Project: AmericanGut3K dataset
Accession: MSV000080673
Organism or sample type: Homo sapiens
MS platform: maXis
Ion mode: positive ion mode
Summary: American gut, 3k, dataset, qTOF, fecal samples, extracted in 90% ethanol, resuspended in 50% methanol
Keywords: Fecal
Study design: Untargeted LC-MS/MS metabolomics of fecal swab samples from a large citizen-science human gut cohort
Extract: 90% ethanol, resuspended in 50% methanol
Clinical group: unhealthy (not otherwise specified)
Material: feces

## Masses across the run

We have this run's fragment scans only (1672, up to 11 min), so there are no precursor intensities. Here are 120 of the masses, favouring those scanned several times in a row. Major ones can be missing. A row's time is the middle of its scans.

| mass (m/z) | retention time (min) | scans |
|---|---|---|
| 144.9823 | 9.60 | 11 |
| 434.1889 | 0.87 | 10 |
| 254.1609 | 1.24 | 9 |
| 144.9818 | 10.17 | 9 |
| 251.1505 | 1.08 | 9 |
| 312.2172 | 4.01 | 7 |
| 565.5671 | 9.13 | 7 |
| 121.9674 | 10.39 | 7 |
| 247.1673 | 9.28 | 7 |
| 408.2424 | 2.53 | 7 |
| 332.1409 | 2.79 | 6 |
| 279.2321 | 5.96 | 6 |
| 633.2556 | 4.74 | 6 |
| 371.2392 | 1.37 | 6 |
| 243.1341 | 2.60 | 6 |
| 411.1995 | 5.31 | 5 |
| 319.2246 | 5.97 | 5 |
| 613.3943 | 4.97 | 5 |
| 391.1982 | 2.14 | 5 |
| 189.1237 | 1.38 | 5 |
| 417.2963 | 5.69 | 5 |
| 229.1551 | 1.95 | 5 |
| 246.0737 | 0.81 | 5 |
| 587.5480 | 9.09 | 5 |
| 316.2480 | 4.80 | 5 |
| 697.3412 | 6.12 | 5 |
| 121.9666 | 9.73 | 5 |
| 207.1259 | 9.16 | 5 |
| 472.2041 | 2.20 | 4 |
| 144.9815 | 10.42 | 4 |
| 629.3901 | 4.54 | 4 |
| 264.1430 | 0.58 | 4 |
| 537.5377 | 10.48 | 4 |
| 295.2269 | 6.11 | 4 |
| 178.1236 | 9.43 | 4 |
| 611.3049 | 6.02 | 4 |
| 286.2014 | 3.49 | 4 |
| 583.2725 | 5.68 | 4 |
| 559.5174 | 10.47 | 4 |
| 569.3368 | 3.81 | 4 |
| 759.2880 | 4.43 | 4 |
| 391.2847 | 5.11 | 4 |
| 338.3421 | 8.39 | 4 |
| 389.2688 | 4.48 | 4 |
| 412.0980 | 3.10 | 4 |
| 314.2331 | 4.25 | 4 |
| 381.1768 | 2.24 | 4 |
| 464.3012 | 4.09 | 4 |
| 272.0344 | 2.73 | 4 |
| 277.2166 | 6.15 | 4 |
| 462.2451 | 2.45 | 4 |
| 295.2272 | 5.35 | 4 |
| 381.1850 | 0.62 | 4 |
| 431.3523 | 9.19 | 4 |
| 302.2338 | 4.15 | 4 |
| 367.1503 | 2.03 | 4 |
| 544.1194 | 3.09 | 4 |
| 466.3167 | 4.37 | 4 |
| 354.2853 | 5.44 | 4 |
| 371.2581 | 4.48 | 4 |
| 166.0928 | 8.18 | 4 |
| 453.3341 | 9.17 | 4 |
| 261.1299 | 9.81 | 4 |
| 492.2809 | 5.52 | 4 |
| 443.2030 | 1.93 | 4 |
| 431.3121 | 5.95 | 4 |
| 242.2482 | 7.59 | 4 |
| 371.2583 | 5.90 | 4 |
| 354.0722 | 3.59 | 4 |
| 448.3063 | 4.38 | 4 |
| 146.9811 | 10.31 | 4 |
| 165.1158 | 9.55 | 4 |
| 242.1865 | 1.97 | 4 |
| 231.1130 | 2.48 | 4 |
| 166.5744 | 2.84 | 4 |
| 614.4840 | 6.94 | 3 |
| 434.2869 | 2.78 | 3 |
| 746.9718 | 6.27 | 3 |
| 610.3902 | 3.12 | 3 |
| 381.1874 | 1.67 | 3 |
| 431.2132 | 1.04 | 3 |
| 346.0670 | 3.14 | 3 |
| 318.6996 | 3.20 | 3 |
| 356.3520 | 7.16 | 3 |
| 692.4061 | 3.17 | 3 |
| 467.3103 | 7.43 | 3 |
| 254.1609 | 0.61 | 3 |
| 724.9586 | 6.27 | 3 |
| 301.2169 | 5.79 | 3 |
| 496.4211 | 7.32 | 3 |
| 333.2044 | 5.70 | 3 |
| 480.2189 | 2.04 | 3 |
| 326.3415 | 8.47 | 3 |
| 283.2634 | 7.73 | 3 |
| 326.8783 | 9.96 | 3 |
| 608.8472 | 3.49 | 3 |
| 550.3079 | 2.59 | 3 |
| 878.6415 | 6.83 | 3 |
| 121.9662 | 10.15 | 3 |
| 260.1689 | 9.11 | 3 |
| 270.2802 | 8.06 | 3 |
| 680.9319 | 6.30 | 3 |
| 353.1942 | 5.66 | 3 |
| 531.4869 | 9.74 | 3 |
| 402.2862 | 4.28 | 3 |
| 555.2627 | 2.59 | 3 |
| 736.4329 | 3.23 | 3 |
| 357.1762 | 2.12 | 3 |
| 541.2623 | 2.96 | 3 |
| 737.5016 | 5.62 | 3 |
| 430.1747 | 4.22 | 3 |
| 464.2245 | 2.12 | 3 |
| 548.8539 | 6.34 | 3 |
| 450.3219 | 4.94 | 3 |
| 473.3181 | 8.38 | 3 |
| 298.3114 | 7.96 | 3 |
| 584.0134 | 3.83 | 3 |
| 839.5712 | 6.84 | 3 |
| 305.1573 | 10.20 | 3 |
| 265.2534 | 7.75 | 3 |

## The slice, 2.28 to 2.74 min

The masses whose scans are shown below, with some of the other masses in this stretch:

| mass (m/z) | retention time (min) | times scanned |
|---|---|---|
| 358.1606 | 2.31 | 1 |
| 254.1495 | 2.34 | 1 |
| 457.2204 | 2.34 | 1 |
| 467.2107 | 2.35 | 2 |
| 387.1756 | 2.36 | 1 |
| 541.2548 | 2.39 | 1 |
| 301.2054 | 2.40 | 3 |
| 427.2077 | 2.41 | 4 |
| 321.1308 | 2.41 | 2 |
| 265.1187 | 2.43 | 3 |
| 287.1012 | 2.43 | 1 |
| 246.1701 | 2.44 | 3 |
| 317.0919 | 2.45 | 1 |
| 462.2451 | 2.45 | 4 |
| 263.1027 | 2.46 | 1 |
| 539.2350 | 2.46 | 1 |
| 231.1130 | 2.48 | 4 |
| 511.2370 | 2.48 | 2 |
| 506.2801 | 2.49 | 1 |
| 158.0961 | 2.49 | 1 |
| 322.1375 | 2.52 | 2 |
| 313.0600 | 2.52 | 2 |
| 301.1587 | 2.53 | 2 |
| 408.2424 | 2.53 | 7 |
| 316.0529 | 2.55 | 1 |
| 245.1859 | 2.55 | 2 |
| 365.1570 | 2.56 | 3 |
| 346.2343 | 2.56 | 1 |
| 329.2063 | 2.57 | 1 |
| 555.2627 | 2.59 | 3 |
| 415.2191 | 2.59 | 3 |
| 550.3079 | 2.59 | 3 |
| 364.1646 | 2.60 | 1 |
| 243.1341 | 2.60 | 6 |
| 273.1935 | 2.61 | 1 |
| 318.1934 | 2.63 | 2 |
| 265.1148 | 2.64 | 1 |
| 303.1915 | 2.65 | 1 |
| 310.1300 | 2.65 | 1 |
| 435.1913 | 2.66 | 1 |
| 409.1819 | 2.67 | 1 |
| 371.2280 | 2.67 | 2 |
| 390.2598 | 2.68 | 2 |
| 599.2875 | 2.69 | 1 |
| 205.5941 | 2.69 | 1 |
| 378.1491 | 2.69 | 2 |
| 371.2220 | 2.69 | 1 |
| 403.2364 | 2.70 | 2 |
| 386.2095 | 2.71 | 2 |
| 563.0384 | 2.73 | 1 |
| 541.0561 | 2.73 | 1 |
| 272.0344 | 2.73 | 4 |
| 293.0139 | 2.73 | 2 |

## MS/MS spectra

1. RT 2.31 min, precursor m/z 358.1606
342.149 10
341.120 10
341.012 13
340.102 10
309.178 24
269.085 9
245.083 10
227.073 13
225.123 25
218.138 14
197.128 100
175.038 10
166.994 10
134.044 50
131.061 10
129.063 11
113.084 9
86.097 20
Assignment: Tentative composition C15H24N3O7+. (p = 0.55).
Peaks: m/z 225.123 C11H17N2O3+; m/z 218.138 C10H20NO4+; m/z 197.128 C10H17N2O2+; m/z 175.038 C10H7O3+; m/z 166.994 C2H3N2O7+; m/z 134.044 C4H8NO4+; m/z 131.061 C8H7N2+; m/z 86.097 C5H12N+

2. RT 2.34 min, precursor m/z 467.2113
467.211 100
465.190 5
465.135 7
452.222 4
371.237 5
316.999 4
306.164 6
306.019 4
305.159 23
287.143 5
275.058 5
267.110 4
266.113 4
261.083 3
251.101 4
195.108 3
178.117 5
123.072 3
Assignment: Losses from the precursor: C6H10O5 to 305.159. Formula: undetermined. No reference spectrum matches.

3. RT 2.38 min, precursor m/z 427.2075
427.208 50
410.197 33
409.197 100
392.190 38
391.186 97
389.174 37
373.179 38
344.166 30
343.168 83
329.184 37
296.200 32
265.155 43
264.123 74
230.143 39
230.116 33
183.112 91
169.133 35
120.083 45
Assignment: Tentative composition C20H31N2O8+. (p = 0.55).
Peaks: m/z 427.208 C20H31N2O8+ precursor; m/z 409.197 C20H29N2O7+; m/z 391.186 C20H27N2O6+; m/z 329.184 C19H25N2O3+; m/z 265.155 C14H21N2O3+; m/z 264.123 C14H18NO4+; m/z 230.116 C14H16NO2+; m/z 183.112 C9H15N2O2+; m/z 169.133 C9H17N2O+

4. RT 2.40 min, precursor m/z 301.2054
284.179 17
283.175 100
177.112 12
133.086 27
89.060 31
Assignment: Small ions: 89.060 C4H9O2+. Commonly read as 89.060 (polyethylene glycol unit), though other structures fit. Formula: undetermined. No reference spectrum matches.

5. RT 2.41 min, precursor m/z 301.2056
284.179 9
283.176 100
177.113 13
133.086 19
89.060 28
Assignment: Small ions: 89.060 C4H9O2+. Commonly read as 89.060 (polyethylene glycol unit), though other structures fit. Formula: undetermined. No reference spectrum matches.

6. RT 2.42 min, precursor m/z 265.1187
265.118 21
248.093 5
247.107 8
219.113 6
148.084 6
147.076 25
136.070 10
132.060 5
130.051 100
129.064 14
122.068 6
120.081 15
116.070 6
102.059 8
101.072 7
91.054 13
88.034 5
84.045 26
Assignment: The ion is C13H17N2O4+. A better scan would help confirm this.

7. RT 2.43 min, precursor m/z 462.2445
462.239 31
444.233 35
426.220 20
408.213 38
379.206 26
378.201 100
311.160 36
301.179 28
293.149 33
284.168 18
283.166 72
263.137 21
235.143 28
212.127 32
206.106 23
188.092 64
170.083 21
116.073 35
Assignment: Likely formula C20H35N3O9 ([M+H]+, ion C20H36N3O9+). (p = 0.82).
Peaks: m/z 462.239 C20H36N3O9+ precursor; m/z 444.233 C20H34N3O8+; m/z 426.220 C20H32N3O7+; m/z 408.213 C20H30N3O6+; m/z 378.201 C19H28N3O5+; m/z 311.160 C15H23N2O5+; m/z 301.179 C19H25O3+; m/z 283.166 C14H23N2O4+; m/z 235.143 C13H19N2O2+; m/z 212.127 C11H18NO3+; m/z 188.092 C8H14NO4+; m/z 170.083 C11H10N2+•
Possible structures for C20H35N3O9 [M+H]+ (probability): CC(C)CC(NC(=O)C(C)NCC(=O)C(O)C(O)C(O)CO)C(=O)N1CCCC1C(=O)O (in silico) 0.11; CCC(C)C(NC(=O)C(C)NCC(=O)C(O)C(O)C(O)CO)C(=O)N1CCCC1C(=O)O (in silico) 0.04; not listed 0.85

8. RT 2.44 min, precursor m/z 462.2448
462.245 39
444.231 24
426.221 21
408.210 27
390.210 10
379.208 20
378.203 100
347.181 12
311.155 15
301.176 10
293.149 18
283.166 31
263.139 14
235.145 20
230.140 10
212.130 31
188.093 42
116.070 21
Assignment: Likely formula C20H35N3O9 ([M+H]+, ion C20H36N3O9+). (p = 0.84).
Peaks: m/z 462.245 C20H36N3O9+ precursor; m/z 444.231 C20H34N3O8+; m/z 426.221 C20H32N3O7+; m/z 390.210 C18H32NO8+; m/z 378.203 C19H28N3O5+; m/z 347.181 C15H27N2O7+; m/z 301.176 C14H25N2O5+; m/z 283.166 C14H23N2O4+; m/z 235.145 C13H19N2O2+; m/z 230.140 C11H20NO4+; m/z 212.130 C14H16N2+•; m/z 116.070 C5H10NO2+
Possible structures for C20H35N3O9 [M+H]+ (probability): CC(C)CC(NC(=O)C(C)NCC(=O)C(O)C(O)C(O)CO)C(=O)N1CCCC1C(=O)O (in silico) 0.11; CCC(C)C(NC(=O)C(C)NCC(=O)C(O)C(O)C(O)CO)C(=O)N1CCCC1C(=O)O (in silico) 0.04; not listed 0.85

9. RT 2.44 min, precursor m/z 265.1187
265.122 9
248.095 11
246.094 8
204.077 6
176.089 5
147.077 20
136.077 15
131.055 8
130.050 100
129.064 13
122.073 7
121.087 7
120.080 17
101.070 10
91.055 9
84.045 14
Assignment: Likely Phenylacetylglutamine, NC(=O)CCC(NC(=O)Cc1ccccc1)C(=O)O (C13H16N2O4, [M+H]+). (p = 0.78). Class: Carboxylic acids and derivatives.
Peaks: m/z 147.077 C5H11N2O3+; m/z 130.050 C5H8NO3+; m/z 120.080 C8H10N+; m/z 91.055 C7H7+ benzyl/tropylium; m/z 84.045 C4H6NO+
Possible structures for C13H16N2O4 [M+H]+ (probability): Phenylacetylglutamine, NC(=O)CCC(NC(=O)Cc1ccccc1)C(=O)O 0.78; not listed 0.22

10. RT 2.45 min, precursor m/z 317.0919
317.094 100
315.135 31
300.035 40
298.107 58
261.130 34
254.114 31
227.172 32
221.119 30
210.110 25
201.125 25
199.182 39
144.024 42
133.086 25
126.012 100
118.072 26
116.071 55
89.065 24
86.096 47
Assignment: Small ions: 133.086 C6H13O3+, 86.096 C5H12N+. Commonly read as 133.086 (polyethylene glycol unit), 86.096 (leucine or isoleucine immonium), though other structures fit. Formula: undetermined. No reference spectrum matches.

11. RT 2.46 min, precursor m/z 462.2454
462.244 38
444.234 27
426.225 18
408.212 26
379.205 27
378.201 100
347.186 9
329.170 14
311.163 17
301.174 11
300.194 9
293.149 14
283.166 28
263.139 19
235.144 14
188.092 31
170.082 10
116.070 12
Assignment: Likely formula C20H35N3O9 ([M+H]+, ion C20H36N3O9+). (p = 0.84).
Peaks: m/z 462.244 C20H36N3O9+ precursor; m/z 444.234 C20H34N3O8+; m/z 426.225 C20H32N3O7+; m/z 408.212 C20H30N3O6+; m/z 378.201 C19H28N3O5+; m/z 329.170 C15H25N2O6+; m/z 311.163 C18H21N3O2+•; m/z 301.174 C14H25N2O5+; m/z 300.194 C19H26NO2+; m/z 283.166 C14H23N2O4+; m/z 235.144 C13H19N2O2+; m/z 188.092 C8H14NO4+; m/z 170.082 C8H12NO3+; m/z 116.070 C5H10NO2+
Possible structures for C20H35N3O9 [M+H]+ (probability): CC(C)CC(NC(=O)C(C)NCC(=O)C(O)C(O)C(O)CO)C(=O)N1CCCC1C(=O)O (in silico) 0.11; CCC(C)C(NC(=O)C(C)NCC(=O)C(O)C(O)C(O)CO)C(=O)N1CCCC1C(=O)O (in silico) 0.04; not listed 0.85

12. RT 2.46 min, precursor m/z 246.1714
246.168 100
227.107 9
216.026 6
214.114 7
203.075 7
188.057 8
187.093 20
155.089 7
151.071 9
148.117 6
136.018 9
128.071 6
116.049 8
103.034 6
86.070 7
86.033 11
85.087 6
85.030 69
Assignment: Tentative composition C12H24NO4+.

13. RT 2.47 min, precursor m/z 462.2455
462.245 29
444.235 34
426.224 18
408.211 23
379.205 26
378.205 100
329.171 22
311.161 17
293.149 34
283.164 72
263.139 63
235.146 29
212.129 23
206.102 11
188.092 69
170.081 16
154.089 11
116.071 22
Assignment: Likely formula C20H35N3O9 ([M+H]+, ion C20H36N3O9+). (p = 0.84).
Peaks: m/z 462.245 C20H36N3O9+ precursor; m/z 444.235 C20H34N3O8+; m/z 426.224 C20H32N3O7+; m/z 408.211 C20H30N3O6+; m/z 379.205 C16H31N2O8+; m/z 329.171 C15H25N2O6+; m/z 311.161 C15H23N2O5+; m/z 283.164 C14H23N2O4+; m/z 212.129 C14H16N2+•; m/z 206.102 C8H16NO5+; m/z 188.092 C8H14NO4+; m/z 170.081 C8H12NO3+; m/z 116.071 C5H10NO2+
Possible structures for C20H35N3O9 [M+H]+ (probability): CC(C)CC(NC(=O)C(C)NCC(=O)C(O)C(O)C(O)CO)C(=O)N1CCCC1C(=O)O (in silico) 0.11; CCC(C)C(NC(=O)C(C)NCC(=O)C(O)C(O)C(O)CO)C(=O)N1CCCC1C(=O)O (in silico) 0.04; not listed 0.85

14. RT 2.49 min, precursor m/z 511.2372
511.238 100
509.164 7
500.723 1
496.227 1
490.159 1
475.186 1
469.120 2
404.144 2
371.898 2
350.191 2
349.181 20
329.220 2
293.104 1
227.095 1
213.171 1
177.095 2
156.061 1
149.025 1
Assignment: Likely formula C20H40O13 ([M+Na]+, ion C20H40NaO13+). Another ion of the same compound would help confirm this. (p = 0.76).
Peaks: m/z 511.238 C20H40NaO13+ precursor; m/z 349.181 C14H30NaO8+

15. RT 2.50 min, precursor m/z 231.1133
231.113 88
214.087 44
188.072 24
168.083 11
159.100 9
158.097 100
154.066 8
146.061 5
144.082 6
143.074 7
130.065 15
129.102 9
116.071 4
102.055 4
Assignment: Tentatively Tetrahydroharman-3-carboxylic acid, CC1NC(C(=O)O)Cc2c1[nH]c1ccccc21 (C13H14N2O2, [M+H]+). (p = 0.70). Class: Harmala alkaloids. A better scan would help confirm this.
Peaks: m/z 231.113 C13H15N2O2+ precursor; m/z 214.087 C13H12NO2+; m/z 158.097 C11H12N+; m/z 130.065 C9H8N+; m/z 116.071 C5H10NO2+; m/z 102.055 C4H8NO2+
Possible structures for C13H14N2O2 [M+H]+ (probability): Tetrahydroharman-3-carboxylic acid, CC1NC(C(=O)O)Cc2c1[nH]c1ccccc21 0.70; not listed 0.30

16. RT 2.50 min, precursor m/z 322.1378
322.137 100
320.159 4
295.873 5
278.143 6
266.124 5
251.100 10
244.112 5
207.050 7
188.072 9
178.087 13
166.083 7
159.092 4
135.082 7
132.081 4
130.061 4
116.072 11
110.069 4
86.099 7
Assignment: Small ions: 159.092 C10H11N2+, 132.081 C9H10N+. Commonly read as 159.092 (tryptophan immonium), though other structures fit. Formula: undetermined. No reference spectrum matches.

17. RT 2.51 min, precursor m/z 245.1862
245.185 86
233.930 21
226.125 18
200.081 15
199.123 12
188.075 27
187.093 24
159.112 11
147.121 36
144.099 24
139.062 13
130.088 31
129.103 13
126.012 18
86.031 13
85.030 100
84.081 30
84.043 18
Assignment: Tentative composition C12H25N2O3+.

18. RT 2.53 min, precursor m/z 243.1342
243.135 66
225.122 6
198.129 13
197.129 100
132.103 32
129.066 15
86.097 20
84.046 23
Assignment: Likely formula C11H18N2O4 ([M+H]+, ion C11H19N2O4+). A better scan would help confirm this. (p = 0.88).
Peaks: m/z 243.135 C11H19N2O4+ precursor; m/z 225.122 C11H17N2O3+; m/z 197.129 C10H17N2O2+; m/z 129.066 C5H9N2O2+; m/z 86.097 C5H12N+
Possible structures for C11H18N2O4 [M+H]+ (probability): Pyroglutamylleucine, CC(C)CC(NC(=O)C1CCC(=O)N1)C(=O)O 0.31; PyroglutamylIsoleucine, CCC(C)C(NC(=O)C1CCC(=O)N1)C(=O)O 0.07; 2-[(5-oxopyrrolidine-2-carbonyl)amino]hexanoic acid, CCCCC(NC(=O)C1CCC(=O)N1)C(=O)O 0.03; not listed 0.59

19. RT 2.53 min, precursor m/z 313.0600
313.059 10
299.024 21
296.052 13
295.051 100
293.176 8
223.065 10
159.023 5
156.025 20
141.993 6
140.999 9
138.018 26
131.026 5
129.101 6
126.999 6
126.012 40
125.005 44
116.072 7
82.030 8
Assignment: Candidate ion formulas, none certain: C11H13N4O5S+ 0.28. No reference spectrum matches.

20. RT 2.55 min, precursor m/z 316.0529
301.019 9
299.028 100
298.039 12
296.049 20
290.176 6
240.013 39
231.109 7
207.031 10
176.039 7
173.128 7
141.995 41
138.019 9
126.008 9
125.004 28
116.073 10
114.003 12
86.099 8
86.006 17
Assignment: Formula: undetermined. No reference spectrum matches.

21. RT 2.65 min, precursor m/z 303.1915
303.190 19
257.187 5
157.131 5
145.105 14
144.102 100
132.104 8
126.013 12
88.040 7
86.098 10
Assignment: Likely formula C14H26N2O5 ([M+H]+, ion C14H27N2O5+). A better scan would help confirm this. (p = 0.74).
Peaks: m/z 303.190 C14H27N2O5+ precursor; m/z 257.187 C13H25N2O3+; m/z 144.102 C7H14NO2+; m/z 88.040 C3H6NO2+

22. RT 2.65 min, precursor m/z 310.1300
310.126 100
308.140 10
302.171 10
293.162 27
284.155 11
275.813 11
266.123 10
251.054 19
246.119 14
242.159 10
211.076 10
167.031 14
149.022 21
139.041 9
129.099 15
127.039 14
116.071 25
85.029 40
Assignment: Small ions: 127.039 C6H7O3+, 85.029 C4H5O2+. Formula: undetermined. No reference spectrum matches.

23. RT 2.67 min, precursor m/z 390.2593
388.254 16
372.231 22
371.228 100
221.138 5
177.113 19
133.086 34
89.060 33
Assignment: Small ions: 133.086 C6H13O3+, 89.060 C4H9O2+. Commonly read as 133.086 (polyethylene glycol unit), 89.060 (polyethylene glycol unit), though other structures fit. Formula: undetermined. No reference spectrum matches.

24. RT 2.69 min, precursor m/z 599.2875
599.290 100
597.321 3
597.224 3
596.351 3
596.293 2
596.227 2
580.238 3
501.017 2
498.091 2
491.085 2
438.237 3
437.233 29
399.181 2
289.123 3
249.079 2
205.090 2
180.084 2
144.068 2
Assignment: Likely formula C24H48O15 ([M+Na]+, ion C24H48NaO15+). Another ion of the same compound would help confirm this. (p = 0.75).
Peaks: m/z 599.290 C24H48NaO15+ precursor; m/z 437.233 C18H38NaO10+

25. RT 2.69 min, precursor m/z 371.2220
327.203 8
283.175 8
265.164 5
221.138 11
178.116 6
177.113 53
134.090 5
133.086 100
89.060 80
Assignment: Small ions: 133.086 C6H13O3+, 89.060 C4H9O2+. Commonly read as 133.086 (polyethylene glycol unit), 89.060 (polyethylene glycol unit), though other structures fit. Formula: undetermined. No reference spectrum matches.

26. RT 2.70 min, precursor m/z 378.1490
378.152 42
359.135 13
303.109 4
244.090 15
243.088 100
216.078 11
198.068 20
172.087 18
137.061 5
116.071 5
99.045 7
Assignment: Tentatively Riboflavin, Cc1cc2nc3c(=O)[nH]c(=O)nc-3n(CC(O)C(O)C(O)CO)c2cc1C (C17H20N4O6, [M+H]+). (p = 0.64) Class: Pteridines and derivatives. The selected precursor is its M+1 isotope peak.

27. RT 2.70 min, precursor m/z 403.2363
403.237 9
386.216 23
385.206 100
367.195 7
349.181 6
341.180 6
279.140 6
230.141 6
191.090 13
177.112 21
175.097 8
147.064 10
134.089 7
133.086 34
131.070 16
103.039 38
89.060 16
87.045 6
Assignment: Probably not a sample metabolite as such: magnesium adduct ion, MgC14H36N4O6Na+. (p = 0.73)

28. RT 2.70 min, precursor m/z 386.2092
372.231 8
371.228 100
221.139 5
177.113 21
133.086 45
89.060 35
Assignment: Small ions: 133.086 C6H13O3+, 89.060 C4H9O2+. Commonly read as 133.086 (polyethylene glycol unit), 89.060 (polyethylene glycol unit), though other structures fit. Formula: undetermined. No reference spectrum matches.

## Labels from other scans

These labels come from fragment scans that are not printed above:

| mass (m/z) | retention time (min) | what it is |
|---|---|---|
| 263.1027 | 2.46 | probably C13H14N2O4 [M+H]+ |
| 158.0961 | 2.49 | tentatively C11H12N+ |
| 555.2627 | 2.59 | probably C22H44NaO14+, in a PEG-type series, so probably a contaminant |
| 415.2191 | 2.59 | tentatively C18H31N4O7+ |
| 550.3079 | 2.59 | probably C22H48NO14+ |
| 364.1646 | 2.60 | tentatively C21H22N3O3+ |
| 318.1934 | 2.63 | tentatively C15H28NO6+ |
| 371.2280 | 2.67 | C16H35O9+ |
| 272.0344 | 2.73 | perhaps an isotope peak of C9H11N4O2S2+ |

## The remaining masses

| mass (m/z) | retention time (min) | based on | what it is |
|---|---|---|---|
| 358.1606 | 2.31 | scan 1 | tentatively C15H24N3O7+ |
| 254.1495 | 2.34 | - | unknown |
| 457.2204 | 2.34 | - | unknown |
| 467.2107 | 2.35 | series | probably a PEG-type polymer or detergent, one of a series 44.026 Da apart in neutral mass |
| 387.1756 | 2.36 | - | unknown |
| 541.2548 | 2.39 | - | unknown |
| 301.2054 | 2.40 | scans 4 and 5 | unknown |
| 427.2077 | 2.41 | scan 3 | tentatively C20H31N2O8+ |
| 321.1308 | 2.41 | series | probably a PEG-type polymer or detergent, one of a series 44.026 Da apart in neutral mass |
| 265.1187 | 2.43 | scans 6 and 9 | likely Phenylacetylglutamine, C13H16N2O4 [M+H]+ |
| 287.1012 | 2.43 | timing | probably [M+Na]+ of the molecule that gives 265.1187 (likely Phenylacetylglutamine) |
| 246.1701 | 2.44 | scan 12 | tentatively C12H24NO4+ |
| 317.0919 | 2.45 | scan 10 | unknown |
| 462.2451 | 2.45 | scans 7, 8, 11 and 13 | probably C20H35N3O9 [M+H]+ |
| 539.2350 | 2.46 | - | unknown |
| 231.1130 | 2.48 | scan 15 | tentatively Tetrahydroharman-3-carboxylic acid, C13H14N2O2 [M+H]+ |
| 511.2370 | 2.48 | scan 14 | probably C20H40O13 [M+Na]+, in a PEG-type series, so probably a contaminant |
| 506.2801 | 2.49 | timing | probably [M+NH4]+ of the molecule that gives 511.2370 (C20H40O13), in a PEG-type series, so probably a contaminant |
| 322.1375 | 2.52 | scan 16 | unknown |
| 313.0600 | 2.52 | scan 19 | unknown |
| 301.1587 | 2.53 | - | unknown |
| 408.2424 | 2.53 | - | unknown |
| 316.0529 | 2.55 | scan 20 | unknown |
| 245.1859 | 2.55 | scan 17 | tentatively C12H25N2O3+ |
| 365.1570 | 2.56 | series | probably a PEG-type polymer or detergent, one of a series 44.026 Da apart in neutral mass |
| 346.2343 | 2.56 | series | probably a PEG-type polymer or detergent, one of a series 44.026 Da apart in neutral mass |
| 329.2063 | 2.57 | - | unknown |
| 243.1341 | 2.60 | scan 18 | probably C11H18N2O4 [M+H]+ |
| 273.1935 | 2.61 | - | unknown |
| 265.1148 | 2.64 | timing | probably [M+Na]+ of the molecule that gives 243.1341 (C11H18N2O4) |
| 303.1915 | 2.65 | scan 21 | probably C14H26N2O5 [M+H]+ |
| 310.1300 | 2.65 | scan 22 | unknown |
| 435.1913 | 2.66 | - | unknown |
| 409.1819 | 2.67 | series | probably a PEG-type polymer or detergent, one of a series 44.026 Da apart in neutral mass |
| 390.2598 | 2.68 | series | probably a PEG-type polymer or detergent, one of a series 44.026 Da apart in neutral mass |
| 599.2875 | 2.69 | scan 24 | probably C24H48O15 [M+Na]+, in a PEG-type series, so probably a contaminant |
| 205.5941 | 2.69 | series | probably a PEG-type polymer or detergent, one of a series 44.026 Da apart in neutral mass |
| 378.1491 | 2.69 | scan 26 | perhaps an isotope peak of C17H21N4O6+ |
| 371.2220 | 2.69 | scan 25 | unknown |
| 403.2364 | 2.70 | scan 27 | probably a magnesium adduct ion |
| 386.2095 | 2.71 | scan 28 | unknown |
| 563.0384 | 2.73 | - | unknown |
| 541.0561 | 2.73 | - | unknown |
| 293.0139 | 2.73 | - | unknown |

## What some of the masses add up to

- At 2.43 min, 2 masses probably come from one molecule, likely Phenylacetylglutamine (C13H16N2O4): 265.1187 [M+H]+ and 287.1012 [M+Na]+.
- At 2.48 min, 2 masses probably come from one molecule, C20H40O13, in a PEG-type series, so probably a contaminant: 511.2370 [M+Na]+ and 506.2801 [M+NH4]+.
- At 2.60 min, 2 masses probably come from one molecule, C11H18N2O4: 243.1341 [M+H]+ and 265.1148 [M+Na]+.